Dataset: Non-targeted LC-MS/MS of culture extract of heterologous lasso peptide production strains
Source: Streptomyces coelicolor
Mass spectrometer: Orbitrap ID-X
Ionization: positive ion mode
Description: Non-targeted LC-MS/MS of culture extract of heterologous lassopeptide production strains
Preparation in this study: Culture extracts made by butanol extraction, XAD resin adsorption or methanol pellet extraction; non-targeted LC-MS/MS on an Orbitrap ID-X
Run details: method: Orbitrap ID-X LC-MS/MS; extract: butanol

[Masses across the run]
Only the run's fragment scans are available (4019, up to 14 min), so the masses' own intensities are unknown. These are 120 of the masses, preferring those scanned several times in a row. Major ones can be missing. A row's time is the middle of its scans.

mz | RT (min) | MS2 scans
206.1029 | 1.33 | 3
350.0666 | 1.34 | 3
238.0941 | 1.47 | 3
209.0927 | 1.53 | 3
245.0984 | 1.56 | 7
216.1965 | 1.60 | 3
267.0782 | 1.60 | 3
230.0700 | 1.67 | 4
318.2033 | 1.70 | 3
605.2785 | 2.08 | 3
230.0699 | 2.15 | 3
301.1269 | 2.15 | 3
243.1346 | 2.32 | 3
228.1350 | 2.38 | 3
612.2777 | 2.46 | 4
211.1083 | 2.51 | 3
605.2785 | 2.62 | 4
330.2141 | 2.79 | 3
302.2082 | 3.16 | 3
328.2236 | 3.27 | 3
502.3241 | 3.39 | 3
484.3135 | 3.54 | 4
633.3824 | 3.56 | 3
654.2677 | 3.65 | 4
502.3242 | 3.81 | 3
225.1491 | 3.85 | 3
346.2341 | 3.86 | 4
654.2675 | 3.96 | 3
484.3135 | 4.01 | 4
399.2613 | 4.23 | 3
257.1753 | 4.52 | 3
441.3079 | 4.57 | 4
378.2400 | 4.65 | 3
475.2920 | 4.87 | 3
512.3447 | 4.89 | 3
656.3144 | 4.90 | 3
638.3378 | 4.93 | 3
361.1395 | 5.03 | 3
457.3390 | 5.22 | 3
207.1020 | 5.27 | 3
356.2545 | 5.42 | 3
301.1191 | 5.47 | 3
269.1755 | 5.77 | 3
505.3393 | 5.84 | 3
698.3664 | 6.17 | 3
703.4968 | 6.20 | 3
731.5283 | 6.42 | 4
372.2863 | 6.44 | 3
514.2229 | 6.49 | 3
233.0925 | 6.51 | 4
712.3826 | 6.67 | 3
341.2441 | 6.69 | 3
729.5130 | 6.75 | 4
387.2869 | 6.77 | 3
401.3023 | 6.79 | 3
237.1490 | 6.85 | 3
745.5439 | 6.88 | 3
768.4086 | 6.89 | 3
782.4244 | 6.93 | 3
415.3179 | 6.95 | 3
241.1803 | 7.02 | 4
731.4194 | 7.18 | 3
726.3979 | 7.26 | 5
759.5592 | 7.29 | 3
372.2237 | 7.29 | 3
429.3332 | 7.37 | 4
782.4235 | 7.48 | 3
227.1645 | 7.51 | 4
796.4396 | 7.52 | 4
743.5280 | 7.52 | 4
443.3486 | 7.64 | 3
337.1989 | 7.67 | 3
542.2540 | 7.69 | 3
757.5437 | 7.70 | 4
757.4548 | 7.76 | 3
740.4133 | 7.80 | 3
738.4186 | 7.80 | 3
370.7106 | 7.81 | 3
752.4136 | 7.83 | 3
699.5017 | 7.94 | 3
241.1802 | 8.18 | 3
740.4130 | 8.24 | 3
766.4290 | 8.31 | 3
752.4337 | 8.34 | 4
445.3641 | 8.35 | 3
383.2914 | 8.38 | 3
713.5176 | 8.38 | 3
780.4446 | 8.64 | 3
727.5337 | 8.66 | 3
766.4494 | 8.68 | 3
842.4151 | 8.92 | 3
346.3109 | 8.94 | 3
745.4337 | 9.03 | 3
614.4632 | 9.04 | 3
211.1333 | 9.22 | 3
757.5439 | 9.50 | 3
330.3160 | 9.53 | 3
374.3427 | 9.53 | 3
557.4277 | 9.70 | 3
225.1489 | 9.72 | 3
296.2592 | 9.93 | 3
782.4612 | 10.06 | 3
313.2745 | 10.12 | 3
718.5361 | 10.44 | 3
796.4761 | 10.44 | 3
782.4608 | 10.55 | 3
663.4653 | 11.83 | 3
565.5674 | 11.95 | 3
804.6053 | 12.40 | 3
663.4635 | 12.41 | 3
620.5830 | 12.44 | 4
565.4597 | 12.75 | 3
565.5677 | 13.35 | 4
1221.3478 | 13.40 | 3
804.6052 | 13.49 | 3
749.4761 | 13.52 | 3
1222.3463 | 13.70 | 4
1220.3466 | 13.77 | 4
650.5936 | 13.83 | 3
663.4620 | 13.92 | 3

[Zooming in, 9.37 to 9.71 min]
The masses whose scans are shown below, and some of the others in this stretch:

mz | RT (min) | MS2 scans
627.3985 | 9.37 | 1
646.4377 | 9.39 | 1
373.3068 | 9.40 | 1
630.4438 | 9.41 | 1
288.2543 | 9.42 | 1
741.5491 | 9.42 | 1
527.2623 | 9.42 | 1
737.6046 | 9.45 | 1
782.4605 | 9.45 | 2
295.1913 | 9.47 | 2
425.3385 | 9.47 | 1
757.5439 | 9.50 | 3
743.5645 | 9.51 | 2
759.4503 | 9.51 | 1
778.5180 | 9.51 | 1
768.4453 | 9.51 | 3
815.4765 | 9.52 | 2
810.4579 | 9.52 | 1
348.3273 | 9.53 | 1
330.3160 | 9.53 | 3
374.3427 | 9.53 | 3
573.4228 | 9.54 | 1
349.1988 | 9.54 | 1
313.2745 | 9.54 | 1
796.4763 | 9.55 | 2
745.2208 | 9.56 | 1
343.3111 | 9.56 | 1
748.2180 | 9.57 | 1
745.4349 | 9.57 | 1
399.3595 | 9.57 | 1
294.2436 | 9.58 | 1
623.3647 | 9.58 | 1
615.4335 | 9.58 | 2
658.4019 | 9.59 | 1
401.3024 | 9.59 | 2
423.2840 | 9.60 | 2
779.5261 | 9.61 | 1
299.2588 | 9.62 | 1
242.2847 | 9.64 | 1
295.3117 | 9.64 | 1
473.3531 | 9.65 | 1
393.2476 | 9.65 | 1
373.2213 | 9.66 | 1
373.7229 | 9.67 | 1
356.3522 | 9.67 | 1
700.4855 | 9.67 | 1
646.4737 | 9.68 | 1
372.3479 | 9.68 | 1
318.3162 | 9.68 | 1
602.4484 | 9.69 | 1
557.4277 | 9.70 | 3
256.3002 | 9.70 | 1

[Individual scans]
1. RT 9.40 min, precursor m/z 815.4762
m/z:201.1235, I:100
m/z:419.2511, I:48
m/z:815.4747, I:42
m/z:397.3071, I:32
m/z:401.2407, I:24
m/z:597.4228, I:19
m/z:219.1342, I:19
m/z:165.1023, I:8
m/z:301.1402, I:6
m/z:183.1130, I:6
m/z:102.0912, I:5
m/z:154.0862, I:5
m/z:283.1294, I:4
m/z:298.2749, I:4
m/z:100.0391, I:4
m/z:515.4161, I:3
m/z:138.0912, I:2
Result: Low-mass fragments fit 165.1023 C9H13N2O+, 154.0862 C8H12NO2+, 102.0912 C5H12NO+. No confident formula. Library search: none.

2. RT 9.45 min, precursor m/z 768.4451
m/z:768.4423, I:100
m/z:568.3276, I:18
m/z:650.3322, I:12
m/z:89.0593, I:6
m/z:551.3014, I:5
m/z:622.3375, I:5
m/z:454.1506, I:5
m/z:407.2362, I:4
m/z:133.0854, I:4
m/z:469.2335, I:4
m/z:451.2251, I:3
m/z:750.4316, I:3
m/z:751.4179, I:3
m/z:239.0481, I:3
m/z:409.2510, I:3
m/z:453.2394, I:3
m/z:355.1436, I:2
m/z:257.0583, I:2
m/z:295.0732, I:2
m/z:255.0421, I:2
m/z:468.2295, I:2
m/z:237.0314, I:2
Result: Precursor loses NH3 to 751.4179, H2O to 750.4316. Low-mass fragments fit 89.0593 C4H9O2+. Possible markers: 89.0593 (polyethylene glycol unit). No confident formula. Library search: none.

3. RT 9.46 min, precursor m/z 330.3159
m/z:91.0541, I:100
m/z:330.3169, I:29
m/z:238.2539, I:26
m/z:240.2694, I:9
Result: [M]+ of C23H40N; a weak lead is benzyl-dimethyl-tetradec-1-enylazanium, CCCCCCCCCCCCC=C[N+](C)(C)Cc1ccccc1 or something close to it. Estimated probability 0.62.
Fragment ions: m/z 91.0541 C7H7+; m/z 238.2539 C16H32N+ (loss of C7H8); m/z 240.2694 C16H34N+ (loss of C7H6); m/z 330.3169 precursor

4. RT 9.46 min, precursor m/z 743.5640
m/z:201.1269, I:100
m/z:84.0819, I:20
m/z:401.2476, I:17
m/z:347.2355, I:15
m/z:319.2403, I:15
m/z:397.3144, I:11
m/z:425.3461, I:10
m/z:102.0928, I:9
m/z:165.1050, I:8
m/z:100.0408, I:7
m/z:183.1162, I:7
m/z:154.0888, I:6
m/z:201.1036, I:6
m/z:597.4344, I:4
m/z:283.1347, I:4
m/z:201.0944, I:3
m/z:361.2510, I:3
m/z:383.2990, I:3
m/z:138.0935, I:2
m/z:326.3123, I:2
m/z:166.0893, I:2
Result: C38H75N6O8+; most likely C38H74N6O8 as [M+H]+. No structure assigned. Estimated probability 0.93. Class: Fatty Acyls.
Fragment ions: m/z 183.1162 C14H15+; m/z 201.1269 C14H17O+; m/z 347.2355 C23H29N3+•; m/z 397.3144 C16H41N6O5+; m/z 401.2476 C28H33O2+; m/z 425.3461 C18H45N6O5+

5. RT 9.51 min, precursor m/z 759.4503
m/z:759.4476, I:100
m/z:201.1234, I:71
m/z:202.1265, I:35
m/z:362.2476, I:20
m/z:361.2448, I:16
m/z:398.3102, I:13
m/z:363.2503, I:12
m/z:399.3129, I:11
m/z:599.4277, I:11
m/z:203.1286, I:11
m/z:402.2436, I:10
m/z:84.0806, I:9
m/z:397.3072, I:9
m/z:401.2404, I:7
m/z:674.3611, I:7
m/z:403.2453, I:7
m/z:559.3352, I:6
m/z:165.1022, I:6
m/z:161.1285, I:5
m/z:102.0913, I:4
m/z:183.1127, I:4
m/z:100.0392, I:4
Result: Low-mass fragments fit 165.1022 C9H13N2O+, 161.1285 C7H17N2O2+, 102.0913 C5H12NO+, 100.0392 C4H6NO2+, 84.0806 C5H10N+. No confident formula. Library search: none.

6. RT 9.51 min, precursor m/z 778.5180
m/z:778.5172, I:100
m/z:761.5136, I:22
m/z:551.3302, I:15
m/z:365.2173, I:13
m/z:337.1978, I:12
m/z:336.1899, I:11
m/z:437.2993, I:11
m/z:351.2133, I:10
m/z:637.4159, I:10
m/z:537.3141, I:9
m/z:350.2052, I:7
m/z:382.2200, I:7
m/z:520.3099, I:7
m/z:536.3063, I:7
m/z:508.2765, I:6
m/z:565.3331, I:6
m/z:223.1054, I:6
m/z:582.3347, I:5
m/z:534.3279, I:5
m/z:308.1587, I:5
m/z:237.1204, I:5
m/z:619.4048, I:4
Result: No confident formula. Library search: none.

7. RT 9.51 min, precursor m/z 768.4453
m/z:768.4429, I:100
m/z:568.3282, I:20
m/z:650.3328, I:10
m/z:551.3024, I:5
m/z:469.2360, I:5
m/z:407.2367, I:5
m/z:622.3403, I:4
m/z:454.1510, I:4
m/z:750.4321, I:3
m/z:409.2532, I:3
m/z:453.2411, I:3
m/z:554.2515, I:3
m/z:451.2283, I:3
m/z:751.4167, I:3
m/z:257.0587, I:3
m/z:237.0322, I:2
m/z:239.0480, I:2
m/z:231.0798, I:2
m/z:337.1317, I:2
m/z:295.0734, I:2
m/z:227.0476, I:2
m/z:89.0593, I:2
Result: Precursor loses NH3 to 751.4167, H2O to 750.4321. Low-mass fragments fit 89.0593 C4H9O2+. No confident formula. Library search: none.

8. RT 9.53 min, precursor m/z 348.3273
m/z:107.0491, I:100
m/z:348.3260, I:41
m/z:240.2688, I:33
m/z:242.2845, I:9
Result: Ion formula C23H42NO+; adduct and structure open. Estimated probability 0.99.
Fragment ions: m/z 107.0491 C7H7O+; m/z 240.2688 C16H34N+; m/z 242.2845 C16H36N+; m/z 348.3260 precursor

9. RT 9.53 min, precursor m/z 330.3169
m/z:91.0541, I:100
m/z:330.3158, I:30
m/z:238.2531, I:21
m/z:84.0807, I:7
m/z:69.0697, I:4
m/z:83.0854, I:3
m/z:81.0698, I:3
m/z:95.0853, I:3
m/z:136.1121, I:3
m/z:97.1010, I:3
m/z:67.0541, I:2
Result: [M]+ of C23H40N; a weak lead is benzyl-dimethyl-tetradec-1-enylazanium, CCCCCCCCCCCCC=C[N+](C)(C)Cc1ccccc1 or something close to it. Estimated probability 0.62.
Fragment ions: m/z 84.0807 C5H10N+; m/z 91.0541 C7H7+; m/z 238.2531 C16H32N+ (loss of C7H8); m/z 330.3158 precursor

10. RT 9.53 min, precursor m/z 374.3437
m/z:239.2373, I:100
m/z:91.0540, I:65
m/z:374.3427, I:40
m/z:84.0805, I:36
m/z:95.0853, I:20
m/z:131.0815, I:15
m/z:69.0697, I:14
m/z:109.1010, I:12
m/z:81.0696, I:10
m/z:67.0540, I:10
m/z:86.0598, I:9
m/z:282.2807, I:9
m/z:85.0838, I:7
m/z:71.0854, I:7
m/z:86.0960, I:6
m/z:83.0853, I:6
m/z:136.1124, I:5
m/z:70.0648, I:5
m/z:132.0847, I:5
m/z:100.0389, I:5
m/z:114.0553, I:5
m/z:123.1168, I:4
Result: C25H44NO+; most likely C25H44NO as [M]+. No structure assigned. Estimated probability 0.86. Class: Benzene and substituted derivatives.
Fragment ions: m/z 67.0540 C5H7+; m/z 69.0697 C5H9+; m/z 70.0648 C4H8N+; m/z 71.0854 C5H11+; m/z 81.0696 C6H9+; m/z 83.0853 C6H11+; m/z 84.0805 C5H10N+; m/z 86.0598 C4H8NO+; m/z 86.0960 C5H12N+; m/z 91.0540 C7H7+; m/z 95.0853 C7H11+; m/z 109.1010 C8H13+; m/z 123.1168 C9H15+; m/z 136.1124 C9H14N+; m/z 239.2373 C16H31O+; m/z 374.3427 precursor
Structure candidates for C25H44NO [M]+, most likely first: CCCCCCCCCCCC(=O)CCCC[N+](C)(C)Cc1ccccc1 (in silico) 0.15; CCCCCCCCCCCCC(=O)CCC[N+](C)(C)Cc1ccccc1 (in silico) 0.06; something else 0.79

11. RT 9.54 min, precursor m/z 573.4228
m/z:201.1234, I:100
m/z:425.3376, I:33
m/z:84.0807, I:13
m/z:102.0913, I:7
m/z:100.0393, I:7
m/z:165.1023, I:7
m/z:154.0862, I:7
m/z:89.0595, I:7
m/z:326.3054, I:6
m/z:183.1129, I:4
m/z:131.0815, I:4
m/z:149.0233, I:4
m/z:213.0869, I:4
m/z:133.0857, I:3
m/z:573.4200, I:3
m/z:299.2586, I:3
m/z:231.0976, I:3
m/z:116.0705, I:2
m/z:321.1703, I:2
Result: Low-mass fragments fit 165.1023 C9H13N2O+, 154.0862 C8H12NO2+, 102.0913 C5H12NO+, 100.0393 C4H6NO2+, 89.0595 C4H9O2+, 84.0807 C5H10N+. Candidate ion formulas, none certain: C29H57N4O7+ 0.37. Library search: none.

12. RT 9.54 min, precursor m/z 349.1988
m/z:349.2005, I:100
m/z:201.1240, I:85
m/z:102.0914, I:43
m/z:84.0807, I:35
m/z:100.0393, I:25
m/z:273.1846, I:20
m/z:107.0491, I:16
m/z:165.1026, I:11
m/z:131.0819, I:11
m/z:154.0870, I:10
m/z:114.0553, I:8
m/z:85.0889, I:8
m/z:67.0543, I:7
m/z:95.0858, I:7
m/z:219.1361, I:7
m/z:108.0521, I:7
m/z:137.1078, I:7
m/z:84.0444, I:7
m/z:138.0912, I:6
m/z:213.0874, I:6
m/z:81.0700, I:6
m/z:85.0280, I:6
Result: Low-mass fragments fit 165.1026 C9H13N2O+, 154.0870 C8H12NO2+, 138.0912 C8H12NO+, 137.1078 C8H13N2+, 131.0819 C5H11N2O2+, 114.0553 C5H8NO2+, 107.0491 C7H7O+, 102.0914 C5H12NO+, 100.0393 C4H6NO2+, 95.0858 C7H11+, 85.0280 C4H5O2+, 84.0807 C5H10N+, 84.0444 C4H6NO+, 81.0700 C6H9+, 67.0543 C5H7+. Possible markers: 84.0807 (lysine or pipecolate immonium). Candidate ion formulas, none certain: C16H25N6O3+ 0.15. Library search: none.

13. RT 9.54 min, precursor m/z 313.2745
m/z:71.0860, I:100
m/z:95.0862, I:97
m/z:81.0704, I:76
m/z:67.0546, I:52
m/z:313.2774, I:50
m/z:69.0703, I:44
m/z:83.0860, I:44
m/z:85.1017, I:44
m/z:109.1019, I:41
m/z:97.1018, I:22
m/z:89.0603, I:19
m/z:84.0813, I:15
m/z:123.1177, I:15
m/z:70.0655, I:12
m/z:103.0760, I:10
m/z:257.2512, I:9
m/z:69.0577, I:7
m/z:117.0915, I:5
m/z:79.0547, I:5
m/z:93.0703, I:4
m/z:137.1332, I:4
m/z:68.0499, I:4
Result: Precursor ion composition C19H37O3+; no structure assigned.
Fragment ions: m/z 67.0546 C5H7+; m/z 69.0703 C5H9+; m/z 71.0860 C5H11+; m/z 79.0547 C6H7+; m/z 81.0704 C6H9+; m/z 83.0860 C6H11+; m/z 85.1017 C6H13+; m/z 93.0703 C7H9+; m/z 95.0862 C7H11+; m/z 97.1018 C7H13+; m/z 103.0760 C5H11O2+; m/z 109.1019 C8H13+; m/z 117.0915 C6H13O2+; m/z 123.1177 C9H15+; m/z 137.1332 C10H17+; m/z 313.2774 precursor

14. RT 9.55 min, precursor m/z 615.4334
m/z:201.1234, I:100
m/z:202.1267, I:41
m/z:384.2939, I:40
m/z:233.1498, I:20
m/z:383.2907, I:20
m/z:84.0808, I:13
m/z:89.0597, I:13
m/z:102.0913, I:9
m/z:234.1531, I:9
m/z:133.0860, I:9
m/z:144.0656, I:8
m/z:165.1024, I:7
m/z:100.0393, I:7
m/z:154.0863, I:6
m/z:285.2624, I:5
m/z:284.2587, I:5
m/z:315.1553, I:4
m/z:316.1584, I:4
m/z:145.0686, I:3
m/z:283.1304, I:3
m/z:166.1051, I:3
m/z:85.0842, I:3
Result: [M+H]+ of C31H58N4O8; a weak lead is CC(C)CCCCCCCCCC(=O)N(O)CCCCCNC(=O)CCC(=O)N(O)CCCCCNC(=O)CCC(=O)O or something close to it. Estimated probability 0.56. Class: Fatty Acyls. A better scan would help confirm this.
Fragment ions: m/z 84.0808 C5H10N+; m/z 100.0393 C4H6NO2+; m/z 102.0913 C5H12NO+; m/z 144.0656 C6H10NO3+; m/z 154.0863 C8H12NO2+; m/z 165.1024 C9H13N2O+; m/z 201.1234 C9H17N2O3+; m/z 233.1498 C10H21N2O4+; m/z 284.2587 C17H34NO2+; m/z 315.1553 C14H23N2O6+; m/z 383.2907 C21H39N2O4+
Structure candidates for C31H58N4O8 [M+H]+, most likely first: CC(C)CCCCCCCCCC(=O)N(O)CCCCCNC(=O)CCC(=O)N(O)CCCCCNC(=O)CCC(=O)O 0.13; CCCCCCCCCCCCC(=O)N(O)CCCCCNC(=O)CCC(=O)N(O)CCCCCNC(=O)CCC(=O)O (in silico) 0.03; something else 0.84

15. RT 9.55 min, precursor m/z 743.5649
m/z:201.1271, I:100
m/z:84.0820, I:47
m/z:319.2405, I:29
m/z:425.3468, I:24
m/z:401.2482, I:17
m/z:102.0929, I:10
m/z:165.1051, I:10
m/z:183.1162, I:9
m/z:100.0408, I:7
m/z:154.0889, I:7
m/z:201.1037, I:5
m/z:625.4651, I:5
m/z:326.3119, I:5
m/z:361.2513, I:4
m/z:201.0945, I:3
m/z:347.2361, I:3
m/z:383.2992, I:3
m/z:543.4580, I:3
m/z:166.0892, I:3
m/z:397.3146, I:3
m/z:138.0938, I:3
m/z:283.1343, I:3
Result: C38H75N6O8+; most likely C38H74N6O8 as [M+H]+. No structure assigned. Estimated probability 0.90. Class: Fatty Acyls.
Fragment ions: m/z 183.1162 C14H15+; m/z 201.1271 C14H17O+; m/z 401.2482 C28H33O2+

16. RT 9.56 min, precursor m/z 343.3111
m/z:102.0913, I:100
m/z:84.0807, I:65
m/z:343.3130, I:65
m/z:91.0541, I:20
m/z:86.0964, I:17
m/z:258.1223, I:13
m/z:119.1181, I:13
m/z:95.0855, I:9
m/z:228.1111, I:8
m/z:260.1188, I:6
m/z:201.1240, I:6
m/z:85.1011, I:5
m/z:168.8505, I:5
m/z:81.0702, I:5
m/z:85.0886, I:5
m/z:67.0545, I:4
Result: Low-mass fragments fit 119.1181 C5H15N2O+, 102.0913 C5H12NO+, 95.0855 C7H11+, 91.0541 C7H7+, 86.0964 C5H12N+, 85.1011 C6H13+, 84.0807 C5H10N+. Possible markers: 91.0541 (benzyl or tropylium), 86.0964 (leucine or isoleucine immonium), 84.0807 (lysine or pipecolate immonium). No confident formula. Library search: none.

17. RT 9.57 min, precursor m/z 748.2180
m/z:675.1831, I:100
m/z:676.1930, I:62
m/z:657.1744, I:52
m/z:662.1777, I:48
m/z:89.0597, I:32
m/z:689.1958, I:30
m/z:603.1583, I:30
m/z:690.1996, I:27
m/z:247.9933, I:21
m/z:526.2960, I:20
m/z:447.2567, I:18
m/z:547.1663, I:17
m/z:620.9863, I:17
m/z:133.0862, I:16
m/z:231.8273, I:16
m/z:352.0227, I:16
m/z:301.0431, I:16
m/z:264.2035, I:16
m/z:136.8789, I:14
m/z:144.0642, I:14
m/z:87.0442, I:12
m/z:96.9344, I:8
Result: Low-mass fragments fit 133.0862 C6H13O3+, 89.0597 C4H9O2+, 87.0442 C4H7O2+. Possible markers: 133.0862 (polyethylene glycol unit), 89.0597 (polyethylene glycol unit). No confident formula. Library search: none.

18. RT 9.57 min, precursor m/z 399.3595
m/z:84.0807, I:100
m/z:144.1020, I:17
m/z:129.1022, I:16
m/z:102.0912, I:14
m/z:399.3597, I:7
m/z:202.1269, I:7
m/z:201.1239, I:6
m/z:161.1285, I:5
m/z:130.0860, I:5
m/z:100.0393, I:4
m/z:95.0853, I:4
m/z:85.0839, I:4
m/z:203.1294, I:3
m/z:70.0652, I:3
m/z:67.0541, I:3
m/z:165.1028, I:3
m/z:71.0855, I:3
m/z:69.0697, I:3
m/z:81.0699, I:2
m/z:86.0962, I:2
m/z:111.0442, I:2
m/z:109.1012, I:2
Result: [M+H]+ of C23H46N2O3; a weak lead is methyl (2S)-6-amino-2-(hexadecanoylamino)hexanoate, CCCCCCCCCCCCCCCC(=O)NC(CCCCN)C(=O)OC or something close to it. Estimated probability 0.63. Class: Carboxylic acids and derivatives.
Fragment ions: m/z 84.0807 C5H10N+; m/z 95.0853 C7H11+; m/z 100.0393 C4H6NO2+; m/z 102.0912 C5H12NO+; m/z 129.1022 C6H13N2O+; m/z 130.0860 C6H12NO2+; m/z 144.1020 C7H14NO2+; m/z 161.1285 C7H17N2O2+; m/z 201.1239 C9H17N2O3+; m/z 399.3597 precursor

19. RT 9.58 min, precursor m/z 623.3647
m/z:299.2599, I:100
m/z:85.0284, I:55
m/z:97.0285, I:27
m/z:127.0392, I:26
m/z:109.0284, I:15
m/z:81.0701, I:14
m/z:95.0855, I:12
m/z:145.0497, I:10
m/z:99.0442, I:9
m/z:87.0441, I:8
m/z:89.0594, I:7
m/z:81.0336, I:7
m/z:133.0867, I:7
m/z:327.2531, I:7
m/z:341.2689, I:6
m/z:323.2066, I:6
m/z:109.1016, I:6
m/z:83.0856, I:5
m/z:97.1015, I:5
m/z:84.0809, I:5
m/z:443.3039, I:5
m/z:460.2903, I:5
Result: Ion formula C30H55O13+; adduct and structure open. Estimated probability 0.91.
Fragment ions: m/z 81.0336 C5H5O+; m/z 81.0701 C6H9+; m/z 83.0856 C6H11+; m/z 85.0284 C4H5O2+; m/z 87.0441 C4H7O2+; m/z 89.0594 C4H9O2+; m/z 95.0855 C7H11+; m/z 97.0285 C5H5O2+; m/z 97.1015 C7H13+; m/z 99.0442 C5H7O2+; m/z 109.0284 C6H5O2+; m/z 109.1016 C8H13+; m/z 127.0392 C6H7O3+; m/z 133.0867 C6H13O3+; m/z 145.0497 C6H9O4+; m/z 323.2066 C15H31O7+; m/z 327.2531 C19H35O4+; m/z 341.2689 C20H37O4+

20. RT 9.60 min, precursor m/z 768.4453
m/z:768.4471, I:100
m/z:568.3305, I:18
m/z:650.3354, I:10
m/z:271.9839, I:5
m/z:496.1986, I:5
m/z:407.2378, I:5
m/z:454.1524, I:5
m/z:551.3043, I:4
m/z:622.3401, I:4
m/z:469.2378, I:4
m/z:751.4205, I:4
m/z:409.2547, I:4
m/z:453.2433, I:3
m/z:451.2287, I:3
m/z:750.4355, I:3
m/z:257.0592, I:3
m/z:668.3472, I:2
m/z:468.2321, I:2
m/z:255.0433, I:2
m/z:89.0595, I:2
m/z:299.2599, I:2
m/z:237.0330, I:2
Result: Precursor loses H2O to 750.4355. Low-mass fragments fit 89.0595 C4H9O2+. No confident formula. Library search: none.

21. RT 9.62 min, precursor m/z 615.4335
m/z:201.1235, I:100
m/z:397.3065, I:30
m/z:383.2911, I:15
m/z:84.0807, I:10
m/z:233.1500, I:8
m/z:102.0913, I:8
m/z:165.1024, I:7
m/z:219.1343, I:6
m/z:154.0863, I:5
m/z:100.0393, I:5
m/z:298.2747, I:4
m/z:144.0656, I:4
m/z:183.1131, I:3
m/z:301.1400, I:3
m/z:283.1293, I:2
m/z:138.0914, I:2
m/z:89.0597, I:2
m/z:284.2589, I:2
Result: [M+H]+ of C31H58N4O8; a weak lead is CC(C)CCCCCCCCCC(=O)N(O)CCCCCNC(=O)CCC(=O)N(O)CCCCCNC(=O)CCC(=O)O or something close to it. Estimated probability 0.60. Class: Fatty Acyls.
Fragment ions: m/z 84.0807 C5H10N+; m/z 100.0393 C4H6NO2+; m/z 102.0913 C5H12NO+; m/z 154.0863 C8H12NO2+; m/z 165.1024 C9H13N2O+; m/z 201.1235 C9H17N2O3+; m/z 219.1343 C9H19N2O4+; m/z 233.1500 C10H21N2O4+; m/z 298.2747 C18H36NO2+; m/z 383.2911 C21H39N2O4+; m/z 397.3065 C22H41N2O4+
Structure candidates for C31H58N4O8 [M+H]+, most likely first: CC(C)CCCCCCCCCC(=O)N(O)CCCCCNC(=O)CCC(=O)N(O)CCCCCNC(=O)CCC(=O)O 0.16; CCCCCCCCCCCCC(=O)N(O)CCCCCNC(=O)CCC(=O)N(O)CCCCCNC(=O)CCC(=O)O (in silico) 0.04; something else 0.80

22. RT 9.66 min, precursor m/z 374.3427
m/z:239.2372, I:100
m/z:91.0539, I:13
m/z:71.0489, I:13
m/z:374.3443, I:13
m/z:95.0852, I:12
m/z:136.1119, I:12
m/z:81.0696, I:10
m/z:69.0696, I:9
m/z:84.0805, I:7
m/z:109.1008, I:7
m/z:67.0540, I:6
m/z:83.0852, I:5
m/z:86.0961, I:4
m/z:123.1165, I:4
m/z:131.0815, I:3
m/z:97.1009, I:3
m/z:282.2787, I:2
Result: C25H44NO+; most likely C25H44NO as [M]+. No structure assigned. Estimated probability 0.87. Class: Benzene and substituted derivatives.
Fragment ions: m/z 67.0540 C5H7+; m/z 69.0696 C5H9+; m/z 71.0489 C4H7O+; m/z 81.0696 C6H9+; m/z 83.0852 C6H11+; m/z 84.0805 C5H10N+; m/z 91.0539 C7H7+; m/z 95.0852 C7H11+; m/z 109.1008 C8H13+; m/z 136.1119 C9H14N+; m/z 239.2372 C16H31O+; m/z 374.3443 precursor
Structure candidates for C25H44NO [M]+, most likely first: CCCCCCCCCCCC(=O)CCCC[N+](C)(C)Cc1ccccc1 (in silico) 0.15; CCCCCCCCCCCCC(=O)CCC[N+](C)(C)Cc1ccccc1 (in silico) 0.06; something else 0.79

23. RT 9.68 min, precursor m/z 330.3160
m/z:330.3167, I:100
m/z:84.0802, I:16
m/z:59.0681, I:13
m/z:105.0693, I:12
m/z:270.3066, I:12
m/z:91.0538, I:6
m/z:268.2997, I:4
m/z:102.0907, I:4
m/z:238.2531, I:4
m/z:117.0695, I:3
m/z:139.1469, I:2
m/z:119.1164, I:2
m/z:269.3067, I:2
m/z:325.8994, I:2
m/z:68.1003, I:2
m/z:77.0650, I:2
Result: Tentative composition C23H40N+.

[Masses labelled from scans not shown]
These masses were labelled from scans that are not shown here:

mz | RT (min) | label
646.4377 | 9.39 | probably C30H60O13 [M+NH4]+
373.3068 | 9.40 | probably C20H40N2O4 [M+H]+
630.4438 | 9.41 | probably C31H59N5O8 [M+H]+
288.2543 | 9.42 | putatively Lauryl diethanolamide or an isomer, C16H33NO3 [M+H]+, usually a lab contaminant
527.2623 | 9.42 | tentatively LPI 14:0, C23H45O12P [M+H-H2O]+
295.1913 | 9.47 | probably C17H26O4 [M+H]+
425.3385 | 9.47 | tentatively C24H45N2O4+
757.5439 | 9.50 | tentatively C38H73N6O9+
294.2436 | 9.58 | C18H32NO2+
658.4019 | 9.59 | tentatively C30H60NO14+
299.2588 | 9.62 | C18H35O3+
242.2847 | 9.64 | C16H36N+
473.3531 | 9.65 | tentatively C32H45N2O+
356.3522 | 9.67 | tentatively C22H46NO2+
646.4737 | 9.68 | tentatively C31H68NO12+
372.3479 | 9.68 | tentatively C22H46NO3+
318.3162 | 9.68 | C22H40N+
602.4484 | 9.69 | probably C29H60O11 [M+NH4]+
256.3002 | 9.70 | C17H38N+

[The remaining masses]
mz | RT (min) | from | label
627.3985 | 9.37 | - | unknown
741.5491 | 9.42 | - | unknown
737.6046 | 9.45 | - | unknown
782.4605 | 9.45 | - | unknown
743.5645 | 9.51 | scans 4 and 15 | probably C38H74N6O8 [M+H]+
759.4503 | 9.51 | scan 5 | unknown
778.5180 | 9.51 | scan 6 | unknown
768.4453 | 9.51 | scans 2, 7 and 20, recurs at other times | unknown (perhaps background, or a peak's tail)
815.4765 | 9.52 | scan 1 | unknown
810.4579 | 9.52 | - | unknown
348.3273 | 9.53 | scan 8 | C23H42NO+
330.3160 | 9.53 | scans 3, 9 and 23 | tentatively benzyl-dimethyl-tetradec-1-enylazanium or an isomer, C23H40N [M]+, usually a lab contaminant
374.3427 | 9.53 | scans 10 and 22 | probably C25H44NO [M]+
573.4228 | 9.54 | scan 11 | unknown
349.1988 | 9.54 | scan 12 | unknown
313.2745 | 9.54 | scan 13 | C19H37O3+
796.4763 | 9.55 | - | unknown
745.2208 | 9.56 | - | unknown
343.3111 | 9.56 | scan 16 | unknown
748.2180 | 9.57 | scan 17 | unknown
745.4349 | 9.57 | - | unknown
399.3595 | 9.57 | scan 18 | tentatively methyl (2S)-6-amino-2-(hexadecanoylamino)hexanoate or an isomer, C23H46N2O3 [M+H]+
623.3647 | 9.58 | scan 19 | C30H55O13+
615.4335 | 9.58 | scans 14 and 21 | tentatively CC(C)CCCCCCCCCC(=O)N(O)CCCCCNC(=O)CCC(=O)N(O)CCCCCNC(=O)CCC(=O)O or an isomer, C31H58N4O8 [M+H]+
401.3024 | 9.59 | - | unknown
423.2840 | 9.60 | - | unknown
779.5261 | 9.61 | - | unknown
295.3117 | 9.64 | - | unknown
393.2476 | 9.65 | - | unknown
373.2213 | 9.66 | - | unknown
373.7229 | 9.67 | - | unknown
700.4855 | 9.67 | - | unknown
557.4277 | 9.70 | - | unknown